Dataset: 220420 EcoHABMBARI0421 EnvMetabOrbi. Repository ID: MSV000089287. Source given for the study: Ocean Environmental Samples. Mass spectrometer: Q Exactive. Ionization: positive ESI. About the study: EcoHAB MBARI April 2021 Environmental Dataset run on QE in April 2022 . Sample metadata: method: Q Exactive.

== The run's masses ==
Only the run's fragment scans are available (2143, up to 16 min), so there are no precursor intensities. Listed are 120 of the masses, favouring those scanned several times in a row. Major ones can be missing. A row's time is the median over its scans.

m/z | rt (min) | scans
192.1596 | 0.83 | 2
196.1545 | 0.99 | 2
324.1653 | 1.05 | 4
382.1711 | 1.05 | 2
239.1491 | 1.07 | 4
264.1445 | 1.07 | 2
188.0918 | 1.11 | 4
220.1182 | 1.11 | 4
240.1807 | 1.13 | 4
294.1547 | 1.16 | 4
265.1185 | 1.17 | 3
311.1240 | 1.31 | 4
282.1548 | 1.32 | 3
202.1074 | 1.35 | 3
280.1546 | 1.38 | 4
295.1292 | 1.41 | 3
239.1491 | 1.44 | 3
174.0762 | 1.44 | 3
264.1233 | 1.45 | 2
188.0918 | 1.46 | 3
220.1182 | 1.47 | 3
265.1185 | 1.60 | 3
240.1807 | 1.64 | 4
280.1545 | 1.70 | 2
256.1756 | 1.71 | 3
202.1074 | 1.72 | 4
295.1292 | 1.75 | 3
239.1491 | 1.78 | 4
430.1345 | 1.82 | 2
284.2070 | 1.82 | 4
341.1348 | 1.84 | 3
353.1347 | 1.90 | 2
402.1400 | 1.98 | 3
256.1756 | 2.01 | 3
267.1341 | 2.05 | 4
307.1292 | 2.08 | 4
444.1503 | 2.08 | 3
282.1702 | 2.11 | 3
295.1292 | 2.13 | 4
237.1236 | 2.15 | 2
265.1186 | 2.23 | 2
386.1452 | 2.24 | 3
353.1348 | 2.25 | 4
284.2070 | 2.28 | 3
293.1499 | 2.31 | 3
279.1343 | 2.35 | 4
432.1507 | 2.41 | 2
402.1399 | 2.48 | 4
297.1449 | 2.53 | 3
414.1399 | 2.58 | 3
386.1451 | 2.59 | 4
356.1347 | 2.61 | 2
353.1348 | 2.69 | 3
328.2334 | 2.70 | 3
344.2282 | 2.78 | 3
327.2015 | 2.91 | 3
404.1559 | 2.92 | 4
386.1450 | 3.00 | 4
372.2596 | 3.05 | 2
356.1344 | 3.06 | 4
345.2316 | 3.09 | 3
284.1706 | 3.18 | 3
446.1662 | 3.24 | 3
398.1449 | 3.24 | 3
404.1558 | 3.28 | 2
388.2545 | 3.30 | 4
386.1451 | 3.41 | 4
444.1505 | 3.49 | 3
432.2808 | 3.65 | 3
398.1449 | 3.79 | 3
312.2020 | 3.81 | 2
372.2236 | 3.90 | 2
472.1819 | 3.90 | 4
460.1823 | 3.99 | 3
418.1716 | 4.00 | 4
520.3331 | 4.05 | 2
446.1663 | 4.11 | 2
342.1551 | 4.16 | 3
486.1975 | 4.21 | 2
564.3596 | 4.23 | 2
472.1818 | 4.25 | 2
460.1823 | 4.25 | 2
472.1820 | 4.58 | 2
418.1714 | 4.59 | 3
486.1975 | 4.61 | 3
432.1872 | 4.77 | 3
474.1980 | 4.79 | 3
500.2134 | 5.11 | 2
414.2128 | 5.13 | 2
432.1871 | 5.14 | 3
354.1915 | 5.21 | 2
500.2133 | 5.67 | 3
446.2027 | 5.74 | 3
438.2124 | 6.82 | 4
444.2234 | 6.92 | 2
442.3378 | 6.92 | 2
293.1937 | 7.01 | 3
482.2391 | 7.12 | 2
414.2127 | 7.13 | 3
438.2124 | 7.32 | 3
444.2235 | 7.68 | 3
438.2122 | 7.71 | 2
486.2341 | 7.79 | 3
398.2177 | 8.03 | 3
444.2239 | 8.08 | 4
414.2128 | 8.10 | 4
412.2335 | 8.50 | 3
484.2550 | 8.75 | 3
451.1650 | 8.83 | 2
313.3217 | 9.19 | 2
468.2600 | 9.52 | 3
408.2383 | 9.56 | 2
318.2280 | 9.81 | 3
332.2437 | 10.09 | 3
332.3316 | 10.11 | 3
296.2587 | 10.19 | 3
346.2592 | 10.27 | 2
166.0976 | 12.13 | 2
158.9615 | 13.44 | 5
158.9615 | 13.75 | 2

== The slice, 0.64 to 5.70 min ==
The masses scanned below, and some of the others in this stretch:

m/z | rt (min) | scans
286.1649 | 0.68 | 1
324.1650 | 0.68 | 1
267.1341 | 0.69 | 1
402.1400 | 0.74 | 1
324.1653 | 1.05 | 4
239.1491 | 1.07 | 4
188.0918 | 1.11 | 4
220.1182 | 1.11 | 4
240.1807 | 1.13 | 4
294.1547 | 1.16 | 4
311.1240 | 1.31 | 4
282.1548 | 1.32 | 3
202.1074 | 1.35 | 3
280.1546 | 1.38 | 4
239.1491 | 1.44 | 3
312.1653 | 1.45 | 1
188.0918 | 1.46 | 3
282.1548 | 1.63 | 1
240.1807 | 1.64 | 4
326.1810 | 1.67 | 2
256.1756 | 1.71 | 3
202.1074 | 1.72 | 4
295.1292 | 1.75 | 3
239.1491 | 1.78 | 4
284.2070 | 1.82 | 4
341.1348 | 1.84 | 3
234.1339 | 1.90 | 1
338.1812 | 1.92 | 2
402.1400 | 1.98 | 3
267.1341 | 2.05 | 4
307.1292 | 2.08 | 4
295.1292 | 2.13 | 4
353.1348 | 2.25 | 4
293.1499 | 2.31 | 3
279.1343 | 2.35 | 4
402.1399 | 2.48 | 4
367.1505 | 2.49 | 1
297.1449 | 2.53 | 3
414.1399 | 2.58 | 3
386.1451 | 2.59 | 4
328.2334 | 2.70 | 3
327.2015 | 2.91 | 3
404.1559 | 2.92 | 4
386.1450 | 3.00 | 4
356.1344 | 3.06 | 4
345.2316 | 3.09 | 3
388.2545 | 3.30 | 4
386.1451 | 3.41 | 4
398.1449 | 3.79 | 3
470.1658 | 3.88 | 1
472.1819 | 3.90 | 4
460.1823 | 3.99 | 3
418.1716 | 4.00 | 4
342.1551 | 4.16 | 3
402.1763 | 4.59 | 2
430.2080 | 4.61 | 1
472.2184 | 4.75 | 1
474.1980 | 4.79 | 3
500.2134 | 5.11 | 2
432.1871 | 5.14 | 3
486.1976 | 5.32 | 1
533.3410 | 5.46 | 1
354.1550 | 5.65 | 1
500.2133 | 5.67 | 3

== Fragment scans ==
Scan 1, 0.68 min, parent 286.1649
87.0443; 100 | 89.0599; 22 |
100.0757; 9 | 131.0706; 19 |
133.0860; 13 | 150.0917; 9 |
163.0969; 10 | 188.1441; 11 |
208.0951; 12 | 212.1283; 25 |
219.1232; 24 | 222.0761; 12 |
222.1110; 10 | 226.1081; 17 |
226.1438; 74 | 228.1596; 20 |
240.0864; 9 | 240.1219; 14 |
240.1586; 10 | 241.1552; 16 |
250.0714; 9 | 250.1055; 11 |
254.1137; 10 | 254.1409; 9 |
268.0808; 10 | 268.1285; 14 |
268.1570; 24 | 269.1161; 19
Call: Ion C14H24NO5+, likely [M+H]+ of C14H23NO5; structure open. Estimated probability 0.73.
Possible structures for C14H23NO5 [M+H]+ (probability):
  CCOC(=O)C1CC2CC(O)CCC2CN1C(=O)OC, p=0.45
  something else, p=0.55
Peaks:
  228.1596 C12H22NO3+ loss of C2H2O2
  226.1438 C12H20NO3+ loss of C2H4O2
  226.1081 C11H16NO4+ loss of C3H8O
  219.1232 C10H19O5+ loss of C4H5N
  212.1283 C11H18NO3+ loss of C3H6O2
  188.1441 C13H18N+
  163.0969 C7H15O4+
  150.0917 C9H12NO+
  133.0860 C6H13O3+
  131.0706 C6H11O3+
  100.0757 C5H10NO+
  89.0599 C4H9O2+
  87.0443 C4H7O2+

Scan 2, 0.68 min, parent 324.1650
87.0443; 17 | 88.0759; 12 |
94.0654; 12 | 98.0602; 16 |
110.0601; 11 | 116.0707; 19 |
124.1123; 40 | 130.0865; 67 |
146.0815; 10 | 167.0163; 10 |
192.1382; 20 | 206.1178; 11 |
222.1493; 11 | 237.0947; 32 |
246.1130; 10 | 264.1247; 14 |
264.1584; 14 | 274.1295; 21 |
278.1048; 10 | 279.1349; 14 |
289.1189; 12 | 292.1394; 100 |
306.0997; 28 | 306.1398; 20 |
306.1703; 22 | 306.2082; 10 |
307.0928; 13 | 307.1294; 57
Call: Ion C13H26NO8+, likely [M+H]+ of C13H25NO8; structure open. A better scan would help confirm this. Estimated probability 0.85.
Peaks:
  292.1394 C12H22NO7+ loss of CH4O
  274.1295 C12H20NO6+
  206.1178 C12H16NO2+
  192.1382 C12H18NO+
  146.0815 C6H12NO3+
  130.0865 C6H12NO2+
  124.1123 C8H14N+
  116.0707 C5H10NO2+
  110.0601 C6H8NO+
  98.0602 C5H8NO+
  94.0654 C6H8N+
  88.0759 C4H10NO+
  87.0443 C4H7O2+

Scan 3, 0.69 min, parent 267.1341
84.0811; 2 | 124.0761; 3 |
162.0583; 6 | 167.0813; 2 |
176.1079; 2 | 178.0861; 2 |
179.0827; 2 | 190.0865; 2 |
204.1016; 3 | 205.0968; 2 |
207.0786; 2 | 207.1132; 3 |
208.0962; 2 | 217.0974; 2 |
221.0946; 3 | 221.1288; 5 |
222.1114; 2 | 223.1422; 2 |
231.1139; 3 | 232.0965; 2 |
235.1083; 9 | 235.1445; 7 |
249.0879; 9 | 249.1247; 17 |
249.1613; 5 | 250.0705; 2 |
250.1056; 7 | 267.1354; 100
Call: Ion C13H19N2O4+, likely [M+H]+ of C13H18N2O4; structure open. Estimated probability 0.72.
Peaks:
  267.1354 precursor
  249.1247 C13H17N2O3+ loss of H2O
  235.1083 C12H15N2O3+ loss of CH4O
  232.0965 C13H14NO3+ loss of H2O + NH3
  231.1139 C13H15N2O2+ loss of 2 H2O
  221.1288 C12H17N2O2+ loss of CH2O2
  217.0974 C12H13N2O2+
  207.1132 C11H15N2O2+ loss of C2H4O2
  205.0968 C11H13N2O2+ loss of C2H6O2
  204.1016 C12H14NO2+ loss of CH5NO2
  190.0865 C11H12NO2+ loss of C2H7NO2
  179.0827 C9H11N2O2+ loss of C4H8O2
  178.0861 C10H12NO2+ loss of C3H7NO2
  176.1079 C11H14NO+ loss of C2H5NO3
  167.0813 C8H11N2O2+
  124.0761 C7H10NO+
  84.0811 C5H10N+

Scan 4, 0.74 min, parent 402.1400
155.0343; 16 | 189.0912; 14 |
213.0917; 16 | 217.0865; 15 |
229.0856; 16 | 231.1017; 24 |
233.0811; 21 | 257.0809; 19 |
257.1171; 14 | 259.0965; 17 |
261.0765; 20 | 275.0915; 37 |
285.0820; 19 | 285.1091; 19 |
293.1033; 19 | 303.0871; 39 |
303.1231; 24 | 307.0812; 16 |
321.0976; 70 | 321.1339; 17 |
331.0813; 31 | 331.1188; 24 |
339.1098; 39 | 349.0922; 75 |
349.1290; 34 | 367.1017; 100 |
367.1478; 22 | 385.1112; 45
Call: Ion C17H24NO10+, likely [M+NH4]+ of C17H20O10; structure open. Estimated probability 0.95.
Peaks:
  349.0922 C17H17O8+ loss of 2 H2O + NH3
  331.0813 C17H15O7+
  321.0976 C16H17O7+
  307.0812 C15H15O7+
  303.0871 C16H15O6+
  293.1033 C15H17O6+
  285.0820 C9H17O10+
  275.0915 C15H15O5+
  261.0765 C14H13O5+
  259.0965 C15H15O4+
  257.1171 C16H17O3+
  257.0809 C15H13O4+
  233.0811 C13H13O4+
  231.1017 C14H15O3+
  229.0856 C14H13O3+
  217.0865 C13H13O3+
  213.0917 C14H13O2+
  189.0912 C12H13O2+
  155.0343 C7H7O4+

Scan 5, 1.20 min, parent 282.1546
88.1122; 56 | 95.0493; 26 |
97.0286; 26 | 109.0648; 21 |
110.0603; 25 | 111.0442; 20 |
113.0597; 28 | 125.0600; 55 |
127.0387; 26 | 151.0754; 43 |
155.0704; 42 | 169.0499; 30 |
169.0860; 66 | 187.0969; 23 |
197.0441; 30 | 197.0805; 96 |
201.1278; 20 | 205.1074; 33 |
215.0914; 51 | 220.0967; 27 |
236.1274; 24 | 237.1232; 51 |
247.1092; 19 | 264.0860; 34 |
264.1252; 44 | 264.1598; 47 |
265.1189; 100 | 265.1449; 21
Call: Tentative composition C11H24NO7+. Estimated probability 0.76.
Peaks:
  215.0914 C10H15O5+
  205.1074 C9H17O5+ loss of C2H7NO2
  197.0805 C10H13O4+
  187.0969 C9H15O4+
  169.0860 C9H13O3+
  169.0499 C8H9O4+
  155.0704 C8H11O3+
  151.0754 C9H11O2+
  127.0387 C6H7O3+
  125.0600 C7H9O2+
  113.0597 C6H9O2+
  111.0442 C6H7O2+
  109.0648 C7H9O+
  97.0286 C5H5O2+
  95.0493 C6H7O+

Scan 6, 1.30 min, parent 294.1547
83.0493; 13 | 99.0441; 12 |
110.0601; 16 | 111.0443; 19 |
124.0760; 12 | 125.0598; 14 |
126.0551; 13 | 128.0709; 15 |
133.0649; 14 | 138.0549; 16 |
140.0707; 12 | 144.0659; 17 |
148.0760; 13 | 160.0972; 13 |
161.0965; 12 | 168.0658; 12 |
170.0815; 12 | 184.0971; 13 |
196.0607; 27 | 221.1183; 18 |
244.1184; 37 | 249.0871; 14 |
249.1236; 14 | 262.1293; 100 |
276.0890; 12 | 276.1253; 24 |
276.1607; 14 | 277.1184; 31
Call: Ion C12H24NO7+, likely [M+H]+ of C12H23NO7; structure open. Estimated probability 0.87.
Peaks:
  262.1293 C11H20NO6+ loss of CH4O
  244.1184 C11H18NO5+
  196.0607 C9H10NO4+
  184.0971 C9H14NO3+
  161.0965 C11H13O+
  160.0972 C7H14NO3+
  148.0760 C9H10NO+
  144.0659 C6H10NO3+
  140.0707 C7H10NO2+
  138.0549 C7H8NO2+
  133.0649 C9H9O+
  128.0709 C6H10NO2+
  126.0551 C6H8NO2+
  125.0598 C7H9O2+
  124.0760 C7H10NO+
  111.0443 C6H7O2+
  110.0601 C6H8NO+
  99.0441 C5H7O2+
  83.0493 C5H7O+

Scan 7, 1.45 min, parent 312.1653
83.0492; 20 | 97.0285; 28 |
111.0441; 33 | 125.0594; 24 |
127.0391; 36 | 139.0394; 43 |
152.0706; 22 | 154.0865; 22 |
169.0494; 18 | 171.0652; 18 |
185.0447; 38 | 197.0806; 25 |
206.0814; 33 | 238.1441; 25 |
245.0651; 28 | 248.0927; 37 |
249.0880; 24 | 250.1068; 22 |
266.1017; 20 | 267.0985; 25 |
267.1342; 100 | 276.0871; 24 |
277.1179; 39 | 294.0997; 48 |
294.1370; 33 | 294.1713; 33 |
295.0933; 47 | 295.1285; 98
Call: Low-mass fragments fit 111.0441 C6H7O2+, 97.0285 C5H5O2+, 83.0492 C5H7O+.

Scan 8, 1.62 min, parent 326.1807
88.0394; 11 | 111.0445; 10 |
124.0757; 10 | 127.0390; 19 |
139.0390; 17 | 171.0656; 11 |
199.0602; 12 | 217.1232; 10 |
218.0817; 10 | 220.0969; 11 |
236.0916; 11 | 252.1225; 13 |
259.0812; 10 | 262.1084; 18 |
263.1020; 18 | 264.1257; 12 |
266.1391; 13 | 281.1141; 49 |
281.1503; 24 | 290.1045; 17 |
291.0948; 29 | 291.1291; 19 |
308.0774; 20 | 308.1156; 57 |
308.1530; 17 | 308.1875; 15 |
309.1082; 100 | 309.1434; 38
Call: Low-mass fragments fit 124.0757 C7H10NO+, 111.0445 C6H7O2+, 88.0394 C3H6NO2+.

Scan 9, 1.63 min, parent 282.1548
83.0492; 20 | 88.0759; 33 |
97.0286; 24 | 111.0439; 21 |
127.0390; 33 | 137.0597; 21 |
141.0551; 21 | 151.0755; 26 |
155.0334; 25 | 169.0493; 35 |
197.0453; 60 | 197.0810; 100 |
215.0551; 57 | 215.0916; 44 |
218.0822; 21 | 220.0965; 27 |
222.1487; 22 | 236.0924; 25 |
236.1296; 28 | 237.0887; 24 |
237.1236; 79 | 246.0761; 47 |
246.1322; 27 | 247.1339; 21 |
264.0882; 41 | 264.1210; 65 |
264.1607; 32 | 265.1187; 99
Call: Tentative composition C11H24NO7+. A better scan would help confirm this.

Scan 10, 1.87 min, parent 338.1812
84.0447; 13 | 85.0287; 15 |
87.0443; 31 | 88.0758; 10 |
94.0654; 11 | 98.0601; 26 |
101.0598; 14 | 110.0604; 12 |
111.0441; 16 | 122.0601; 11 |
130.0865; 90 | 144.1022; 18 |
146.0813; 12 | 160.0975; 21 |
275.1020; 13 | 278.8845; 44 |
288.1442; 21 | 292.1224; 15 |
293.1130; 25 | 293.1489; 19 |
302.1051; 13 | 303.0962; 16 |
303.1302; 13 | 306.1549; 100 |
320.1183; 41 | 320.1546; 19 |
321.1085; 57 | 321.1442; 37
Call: Ion C14H28NO8+, likely [M+H]+ of C14H27NO8; structure open. Estimated probability 0.92. Class: Organooxygen compounds. A better scan would help confirm this.
Peaks:
  306.1549 C13H24NO7+ loss of CH4O
  288.1442 C13H22NO6+
  160.0975 C7H14NO3+
  146.0813 C6H12NO3+
  144.1022 C7H14NO2+
  130.0865 C6H12NO2+
  122.0601 C7H8NO+
  111.0441 C6H7O2+
  110.0604 C6H8NO+
  101.0598 C5H9O2+
  98.0601 C5H8NO+
  94.0654 C6H8N+
  88.0758 C4H10NO+
  87.0443 C4H7O2+
  85.0287 C4H5O2+
  84.0447 C4H6NO+

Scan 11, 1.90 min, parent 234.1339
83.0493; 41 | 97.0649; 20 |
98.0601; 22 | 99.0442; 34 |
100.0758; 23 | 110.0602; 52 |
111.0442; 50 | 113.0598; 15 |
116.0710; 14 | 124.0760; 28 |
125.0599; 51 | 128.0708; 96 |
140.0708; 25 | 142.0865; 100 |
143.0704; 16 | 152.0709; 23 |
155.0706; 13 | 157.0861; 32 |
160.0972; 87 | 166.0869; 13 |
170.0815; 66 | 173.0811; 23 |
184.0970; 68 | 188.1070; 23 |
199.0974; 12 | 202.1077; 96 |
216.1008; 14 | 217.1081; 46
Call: Tentatively N-(4-hydroxy-2,5-dimethoxy-6-methyloxan-3-yl)acetamide, COC1OC(C)C(OC)C(O)C1NC(C)=O or a related isomer (C10H19NO5, [M+H]+). Estimated probability 0.50. Class: Organooxygen compounds.
Peaks:
  217.1081 C10H17O5+ loss of NH3
  202.1077 C9H16NO4+ loss of CH4O
  199.0974 C10H15O4+ loss of H2O + NH3
  184.0970 C9H14NO3+
  173.0811 C8H13O4+ loss of C2H7NO
  170.0815 C8H12NO3+
  166.0869 C9H12NO2+
  160.0972 C7H14NO3+ loss of C3H6O2
  157.0861 C8H13O3+ loss of C2H7NO2
  155.0706 C8H11O3+
  152.0709 C8H10NO2+
  143.0704 C7H11O3+ loss of C3H9NO2
  142.0865 C7H12NO2+ loss of C3H8O3
  140.0708 C7H10NO2+
  128.0708 C6H10NO2+
  125.0599 C7H9O2+
  124.0760 C7H10NO+
  116.0710 C5H10NO2+
  113.0598 C6H9O2+
  111.0442 C6H7O2+
  110.0602 C6H8NO+
  100.0758 C5H10NO+
  99.0442 C5H7O2+
  98.0601 C5H8NO+
  97.0649 C6H9O+
  83.0493 C5H7O+

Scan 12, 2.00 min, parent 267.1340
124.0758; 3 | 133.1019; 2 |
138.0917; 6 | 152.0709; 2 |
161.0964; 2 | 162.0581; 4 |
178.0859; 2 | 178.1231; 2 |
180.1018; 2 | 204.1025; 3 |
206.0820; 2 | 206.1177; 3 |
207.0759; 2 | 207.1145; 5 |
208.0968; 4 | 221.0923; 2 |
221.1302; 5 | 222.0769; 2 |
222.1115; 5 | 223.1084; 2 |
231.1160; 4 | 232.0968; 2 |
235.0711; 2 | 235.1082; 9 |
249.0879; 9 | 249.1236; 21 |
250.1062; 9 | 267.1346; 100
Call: Ion C13H19N2O4+, likely [M+H]+ of C13H18N2O4; structure open. Estimated probability 0.72.
Peaks:
  267.1346 precursor
  249.1236 C13H17N2O3+ loss of H2O
  235.1082 C12H15N2O3+ loss of CH4O
  232.0968 C13H14NO3+ loss of H2O + NH3
  223.1084 C11H15N2O3+ loss of C2H4O
  222.0769 C11H12NO4+ loss of C2H7N
  221.0923 C11H13N2O3+ loss of C2H6O
  208.0968 C11H14NO3+ loss of C2H5NO
  207.0759 C10H11N2O3+ loss of C3H8O
  206.1177 C12H16NO2+ loss of CH3NO2
  206.0820 C11H12NO3+ loss of C2H7NO
  204.1025 C12H14NO2+ loss of CH5NO2
  180.1018 C10H14NO2+ loss of C3H5NO2
  178.1231 C11H16NO+ loss of C2H3NO3
  178.0859 C10H12NO2+ loss of C3H7NO2
  161.0964 C11H13O+
  152.0709 C8H10NO2+
  138.0917 C8H12NO+
  133.1019 C10H13+
  124.0758 C7H10NO+

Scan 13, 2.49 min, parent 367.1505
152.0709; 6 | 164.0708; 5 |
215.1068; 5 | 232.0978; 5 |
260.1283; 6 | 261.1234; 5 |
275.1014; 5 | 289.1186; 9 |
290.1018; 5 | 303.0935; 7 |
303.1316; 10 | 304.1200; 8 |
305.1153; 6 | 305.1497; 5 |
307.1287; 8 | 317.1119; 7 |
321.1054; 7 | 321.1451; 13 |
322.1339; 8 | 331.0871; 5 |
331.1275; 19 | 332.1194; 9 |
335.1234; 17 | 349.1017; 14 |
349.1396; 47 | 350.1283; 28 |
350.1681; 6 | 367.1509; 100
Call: Tentative composition C17H23N2O7+. Another ion of the same compound would help confirm this. Estimated probability 0.69.
Peaks:
  367.1509 precursor
  349.1396 C17H21N2O6+ loss of H2O
  335.1234 C16H19N2O6+ loss of CH4O
  321.1451 C16H21N2O5+ loss of CH2O2
  307.1287 C15H19N2O5+ loss of C2H4O2
  305.1497 C16H21N2O4+ loss of CH2O3
  303.1316 C13H21NO7+•
  290.1018 C15H16NO5+ loss of C2H7NO2
  289.1186 C15H17N2O4+ loss of C2H6O3
  275.1014 C11H17NO7+•
  261.1234 C14H17N2O3+
  260.1283 C15H18NO3+
  232.0978 C13H14NO3+
  215.1068 C14H15O2+
  164.0708 C9H10NO2+
  152.0709 C8H10NO2+

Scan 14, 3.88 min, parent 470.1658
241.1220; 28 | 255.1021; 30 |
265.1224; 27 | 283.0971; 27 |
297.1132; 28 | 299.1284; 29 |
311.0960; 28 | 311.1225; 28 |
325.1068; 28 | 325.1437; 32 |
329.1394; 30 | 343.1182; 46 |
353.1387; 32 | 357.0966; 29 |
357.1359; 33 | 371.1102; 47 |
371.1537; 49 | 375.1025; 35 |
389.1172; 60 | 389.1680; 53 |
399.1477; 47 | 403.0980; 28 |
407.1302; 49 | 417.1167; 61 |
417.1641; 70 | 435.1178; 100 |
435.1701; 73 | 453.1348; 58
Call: Tentative composition C21H28NO11+.

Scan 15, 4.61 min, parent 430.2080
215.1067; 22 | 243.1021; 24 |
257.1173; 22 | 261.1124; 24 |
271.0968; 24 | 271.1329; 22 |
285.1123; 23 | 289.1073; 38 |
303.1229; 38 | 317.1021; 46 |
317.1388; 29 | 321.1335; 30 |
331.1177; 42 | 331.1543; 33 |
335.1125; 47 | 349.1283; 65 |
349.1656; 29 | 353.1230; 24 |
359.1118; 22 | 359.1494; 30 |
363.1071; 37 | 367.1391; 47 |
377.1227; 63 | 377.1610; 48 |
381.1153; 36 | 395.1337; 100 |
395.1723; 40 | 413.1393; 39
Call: Ion C20H32NO9+, likely [M+NH4]+ of C20H28O9; structure open. Estimated probability 0.76.
Peaks:
  377.1610 C20H25O7+ loss of 2 H2O + NH3
  367.1391 C18H23O8+
  359.1494 C20H23O6+
  353.1230 C17H21O8+
  349.1656 C19H25O6+
  349.1283 C18H21O7+
  335.1125 C17H19O7+
  331.1543 C19H23O5+
  331.1177 C18H19O6+
  321.1335 C17H21O6+
  317.1388 C18H21O5+
  317.1021 C17H17O6+
  303.1229 C17H19O5+
  285.1123 C17H17O4+
  271.1329 C17H19O3+
  215.1067 C14H15O2+

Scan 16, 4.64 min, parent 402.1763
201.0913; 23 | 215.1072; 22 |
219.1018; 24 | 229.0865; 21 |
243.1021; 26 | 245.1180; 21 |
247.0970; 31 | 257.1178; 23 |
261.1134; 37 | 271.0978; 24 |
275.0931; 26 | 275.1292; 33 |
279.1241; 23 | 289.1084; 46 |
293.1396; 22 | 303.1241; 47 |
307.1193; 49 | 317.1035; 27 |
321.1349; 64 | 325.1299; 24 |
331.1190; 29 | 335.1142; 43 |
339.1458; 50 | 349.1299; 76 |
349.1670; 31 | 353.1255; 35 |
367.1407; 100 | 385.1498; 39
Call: Ion C18H28NO9+, likely [M+NH4]+ of C18H24O9; structure open. Estimated probability 1.00.
Peaks:
  385.1498 C18H25O9+ loss of NH3
  349.1299 C18H21O7+ loss of 2 H2O + NH3
  331.1190 C18H19O6+
  317.1035 C17H17O6+
  303.1241 C17H19O5+
  293.1396 C16H21O5+
  289.1084 C16H17O5+
  279.1241 C15H19O5+
  275.1292 C16H19O4+
  271.0978 C16H15O4+
  261.1134 C15H17O4+
  257.1178 C16H17O3+
  245.1180 C15H17O3+
  243.1021 C15H15O3+
  219.1018 C13H15O3+
  215.1072 C14H15O2+
  201.0913 C13H13O2+

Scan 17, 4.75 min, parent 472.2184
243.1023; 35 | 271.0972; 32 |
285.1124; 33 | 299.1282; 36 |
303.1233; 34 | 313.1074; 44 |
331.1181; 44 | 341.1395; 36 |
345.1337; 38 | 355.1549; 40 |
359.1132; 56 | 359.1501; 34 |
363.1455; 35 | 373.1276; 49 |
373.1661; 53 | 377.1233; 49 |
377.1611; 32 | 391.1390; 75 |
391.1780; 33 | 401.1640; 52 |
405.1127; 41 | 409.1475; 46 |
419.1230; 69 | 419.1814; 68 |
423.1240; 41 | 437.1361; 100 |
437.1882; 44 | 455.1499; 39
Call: Ion C22H34NO10+, likely [M+NH4]+ of C22H30O10; structure open.

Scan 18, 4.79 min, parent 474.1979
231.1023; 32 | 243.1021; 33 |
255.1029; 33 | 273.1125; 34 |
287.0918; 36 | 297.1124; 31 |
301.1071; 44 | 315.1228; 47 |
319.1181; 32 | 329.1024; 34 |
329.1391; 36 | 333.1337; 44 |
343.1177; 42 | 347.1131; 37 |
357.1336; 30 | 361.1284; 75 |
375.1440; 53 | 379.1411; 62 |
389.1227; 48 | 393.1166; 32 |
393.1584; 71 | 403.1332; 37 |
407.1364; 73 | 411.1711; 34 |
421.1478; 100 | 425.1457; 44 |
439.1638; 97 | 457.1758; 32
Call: Ion C21H32NO11+, likely [M+NH4]+ of C21H28O11; structure open. Estimated probability 0.90.
Peaks:
  425.1457 C20H25O10+
  389.1227 C20H21O8+
  375.1440 C20H23O7+
  361.1284 C19H21O7+
  357.1336 C20H21O6+
  347.1131 C18H19O7+
  343.1177 C19H19O6+
  333.1337 C18H21O6+
  329.1391 C19H21O5+
  329.1024 C18H17O6+
  315.1228 C18H19O5+
  297.1124 C18H17O4+
  255.1029 C16H15O3+
  243.1021 C15H15O3+
  231.1023 C14H15O3+

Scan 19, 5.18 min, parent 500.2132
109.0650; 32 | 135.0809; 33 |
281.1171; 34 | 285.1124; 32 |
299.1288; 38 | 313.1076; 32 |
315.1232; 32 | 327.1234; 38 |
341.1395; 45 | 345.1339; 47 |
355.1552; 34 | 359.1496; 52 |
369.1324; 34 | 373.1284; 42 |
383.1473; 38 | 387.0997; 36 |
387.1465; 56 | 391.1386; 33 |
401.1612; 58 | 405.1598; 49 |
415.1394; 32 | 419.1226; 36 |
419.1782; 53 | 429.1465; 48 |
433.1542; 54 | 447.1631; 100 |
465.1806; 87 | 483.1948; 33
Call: Tentative composition C23H34NO11+.

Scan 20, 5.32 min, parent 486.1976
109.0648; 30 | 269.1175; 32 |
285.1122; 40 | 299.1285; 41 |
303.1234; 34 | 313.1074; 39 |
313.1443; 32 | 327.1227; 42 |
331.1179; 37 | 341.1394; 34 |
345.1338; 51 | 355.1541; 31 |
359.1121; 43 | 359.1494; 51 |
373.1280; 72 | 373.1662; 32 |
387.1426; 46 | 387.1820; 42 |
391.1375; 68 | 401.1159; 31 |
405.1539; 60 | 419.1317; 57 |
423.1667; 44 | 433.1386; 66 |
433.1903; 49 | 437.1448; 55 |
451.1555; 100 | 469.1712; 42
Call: The ion is C22H32NO11+. A better scan would help confirm this. Estimated probability 0.98.
Peaks:
  469.1712 C22H29O11+ loss of NH3
  437.1448 C21H25O10+
  423.1667 C21H27O9+ loss of CH5NO2
  405.1539 C21H25O8+
  373.1662 C21H25O6+
  373.1280 C20H21O7+
  359.1494 C20H23O6+
  359.1121 C19H19O7+
  355.1541 C21H23O5+
  345.1338 C19H21O6+
  341.1394 C20H21O5+
  327.1227 C19H19O5+
  313.1443 C19H21O4+
  303.1234 C17H19O5+
  109.0648 C7H9O+

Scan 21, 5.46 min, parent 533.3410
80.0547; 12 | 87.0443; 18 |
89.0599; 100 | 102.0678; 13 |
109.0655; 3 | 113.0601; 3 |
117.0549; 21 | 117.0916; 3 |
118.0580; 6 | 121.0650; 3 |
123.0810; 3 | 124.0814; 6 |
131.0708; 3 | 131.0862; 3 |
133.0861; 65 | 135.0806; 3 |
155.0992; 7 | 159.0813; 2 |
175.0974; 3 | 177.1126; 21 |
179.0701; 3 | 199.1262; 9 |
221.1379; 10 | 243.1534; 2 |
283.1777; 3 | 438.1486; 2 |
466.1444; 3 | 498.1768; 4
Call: Low-mass fragments fit 133.0861 C6H13O3+, 117.0549 C5H9O3+, 89.0599 C4H9O2+, 87.0443 C4H7O2+.

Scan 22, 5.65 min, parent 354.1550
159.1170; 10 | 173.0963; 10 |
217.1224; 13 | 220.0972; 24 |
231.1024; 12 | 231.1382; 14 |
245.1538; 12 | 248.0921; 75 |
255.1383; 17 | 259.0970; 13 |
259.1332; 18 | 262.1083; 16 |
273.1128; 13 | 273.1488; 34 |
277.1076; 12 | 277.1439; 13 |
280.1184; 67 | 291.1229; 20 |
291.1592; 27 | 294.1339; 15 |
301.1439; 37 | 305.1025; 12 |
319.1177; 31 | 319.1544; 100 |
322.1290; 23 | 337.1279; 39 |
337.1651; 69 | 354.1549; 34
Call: The ion is C17H24NO7+. Estimated probability 0.95.
Peaks:
  354.1549 precursor
  337.1279 C17H21O7+ loss of NH3
  322.1290 C16H20NO6+ loss of CH4O
  319.1177 C17H19O6+ loss of H2O + NH3
  305.1025 C16H17O6+
  294.1339 C15H20NO5+ loss of C2H4O2
  291.1229 C16H19O5+ loss of CH5NO2
  280.1184 C14H18NO5+ loss of C3H6O2
  277.1439 C16H21O4+ loss of CH3NO3
  277.1076 C15H17O5+ loss of C2H7NO2
  273.1128 C16H17O4+
  262.1083 C14H16NO4+ loss of C3H8O3
  259.1332 C16H19O3+ loss of CH5NO4
  259.0970 C15H15O4+
  248.0921 C13H14NO4+
  245.1538 C16H21O2+
  231.1382 C15H19O2+
  231.1024 C14H15O3+
  220.0972 C12H14NO3+
  217.1224 C14H17O2+
  173.0963 C12H13O+
  159.1170 C12H15+

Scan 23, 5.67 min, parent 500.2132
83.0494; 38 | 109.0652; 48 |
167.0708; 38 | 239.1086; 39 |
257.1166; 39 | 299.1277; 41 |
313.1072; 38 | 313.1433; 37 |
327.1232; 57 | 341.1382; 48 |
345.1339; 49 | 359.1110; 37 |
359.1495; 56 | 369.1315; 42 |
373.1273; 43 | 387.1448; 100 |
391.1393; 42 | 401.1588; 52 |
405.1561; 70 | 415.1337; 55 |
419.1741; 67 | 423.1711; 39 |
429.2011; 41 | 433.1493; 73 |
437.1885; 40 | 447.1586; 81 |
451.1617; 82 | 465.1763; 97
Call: The ion is C23H34NO11+.

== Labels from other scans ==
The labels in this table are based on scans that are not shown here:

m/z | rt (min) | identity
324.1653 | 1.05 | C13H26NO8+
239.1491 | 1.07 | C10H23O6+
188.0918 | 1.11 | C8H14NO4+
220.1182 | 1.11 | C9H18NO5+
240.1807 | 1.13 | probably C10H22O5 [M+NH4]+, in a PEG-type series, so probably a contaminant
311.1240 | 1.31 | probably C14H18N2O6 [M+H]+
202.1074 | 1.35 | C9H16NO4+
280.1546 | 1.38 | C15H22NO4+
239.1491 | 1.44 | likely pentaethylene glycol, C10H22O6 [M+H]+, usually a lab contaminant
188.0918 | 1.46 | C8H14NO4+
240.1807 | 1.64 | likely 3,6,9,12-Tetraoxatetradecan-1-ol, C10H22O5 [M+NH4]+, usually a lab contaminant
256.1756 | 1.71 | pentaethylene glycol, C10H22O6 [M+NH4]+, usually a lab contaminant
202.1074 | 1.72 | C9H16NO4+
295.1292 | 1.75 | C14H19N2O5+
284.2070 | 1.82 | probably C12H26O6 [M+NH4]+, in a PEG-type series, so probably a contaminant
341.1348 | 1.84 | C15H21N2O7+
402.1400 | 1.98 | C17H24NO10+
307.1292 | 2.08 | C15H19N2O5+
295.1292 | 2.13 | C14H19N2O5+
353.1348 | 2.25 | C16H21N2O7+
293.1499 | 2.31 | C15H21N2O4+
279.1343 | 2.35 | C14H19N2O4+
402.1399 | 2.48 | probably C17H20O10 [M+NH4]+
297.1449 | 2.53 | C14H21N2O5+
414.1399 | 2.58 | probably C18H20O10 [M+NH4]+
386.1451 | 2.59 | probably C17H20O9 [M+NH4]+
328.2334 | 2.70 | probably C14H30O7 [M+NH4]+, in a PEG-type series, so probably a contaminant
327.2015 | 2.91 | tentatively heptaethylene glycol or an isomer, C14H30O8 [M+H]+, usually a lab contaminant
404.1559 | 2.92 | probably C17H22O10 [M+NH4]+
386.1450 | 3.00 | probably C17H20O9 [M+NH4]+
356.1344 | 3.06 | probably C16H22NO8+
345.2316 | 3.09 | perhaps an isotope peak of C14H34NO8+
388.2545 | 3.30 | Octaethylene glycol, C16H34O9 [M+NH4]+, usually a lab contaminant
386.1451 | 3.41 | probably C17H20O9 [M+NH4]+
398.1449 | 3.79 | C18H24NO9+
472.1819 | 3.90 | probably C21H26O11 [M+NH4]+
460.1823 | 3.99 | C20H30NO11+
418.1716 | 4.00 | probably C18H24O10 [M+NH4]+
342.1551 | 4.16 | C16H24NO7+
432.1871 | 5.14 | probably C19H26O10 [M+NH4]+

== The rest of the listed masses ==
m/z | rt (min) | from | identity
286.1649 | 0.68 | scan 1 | probably C14H23NO5 [M+H]+
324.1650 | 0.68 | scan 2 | probably C13H25NO8 [M+H]+
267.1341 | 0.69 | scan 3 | probably C13H18N2O4 [M+H]+
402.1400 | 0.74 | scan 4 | probably C17H20O10 [M+NH4]+
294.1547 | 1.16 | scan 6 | probably C12H23NO7 [M+H]+
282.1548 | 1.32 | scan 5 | tentatively C11H24NO7+
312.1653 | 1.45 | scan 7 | unknown
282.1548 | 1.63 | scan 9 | tentatively C11H24NO7+
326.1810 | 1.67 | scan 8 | unknown
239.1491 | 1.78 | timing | probably [M+H]+ of the molecule that gives 256.1756 (pentaethylene glycol), usually a lab contaminant
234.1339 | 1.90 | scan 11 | tentatively N-(4-hydroxy-2,5-dimethoxy-6-methyloxan-3-yl)acetamide or an isomer, C10H19NO5 [M+H]+
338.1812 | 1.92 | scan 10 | probably C14H27NO8 [M+H]+
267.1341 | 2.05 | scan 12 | probably C13H18N2O4 [M+H]+
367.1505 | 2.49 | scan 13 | tentatively C17H23N2O7+
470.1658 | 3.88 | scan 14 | tentatively C21H28NO11+
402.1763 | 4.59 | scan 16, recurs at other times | probably C18H24O9 [M+NH4]+ (perhaps background, or a peak's tail)
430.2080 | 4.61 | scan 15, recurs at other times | probably C20H28O9 [M+NH4]+ (perhaps background, or a peak's tail)
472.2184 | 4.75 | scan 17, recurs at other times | probably C22H30O10 [M+NH4]+ (perhaps background, or a peak's tail)
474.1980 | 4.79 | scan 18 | probably C21H28O11 [M+NH4]+
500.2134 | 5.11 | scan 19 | tentatively C23H34NO11+
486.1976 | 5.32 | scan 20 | probably C22H32NO11+
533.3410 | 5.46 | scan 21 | unknown
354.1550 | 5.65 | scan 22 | C17H24NO7+
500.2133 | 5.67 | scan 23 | probably C23H34NO11+

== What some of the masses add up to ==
- At 1.71 min, 2 masses probably come from one molecule, pentaethylene glycol (C10H22O6), usually a lab contaminant: 256.1756 [M+NH4]+ and 239.1491 [M+H]+.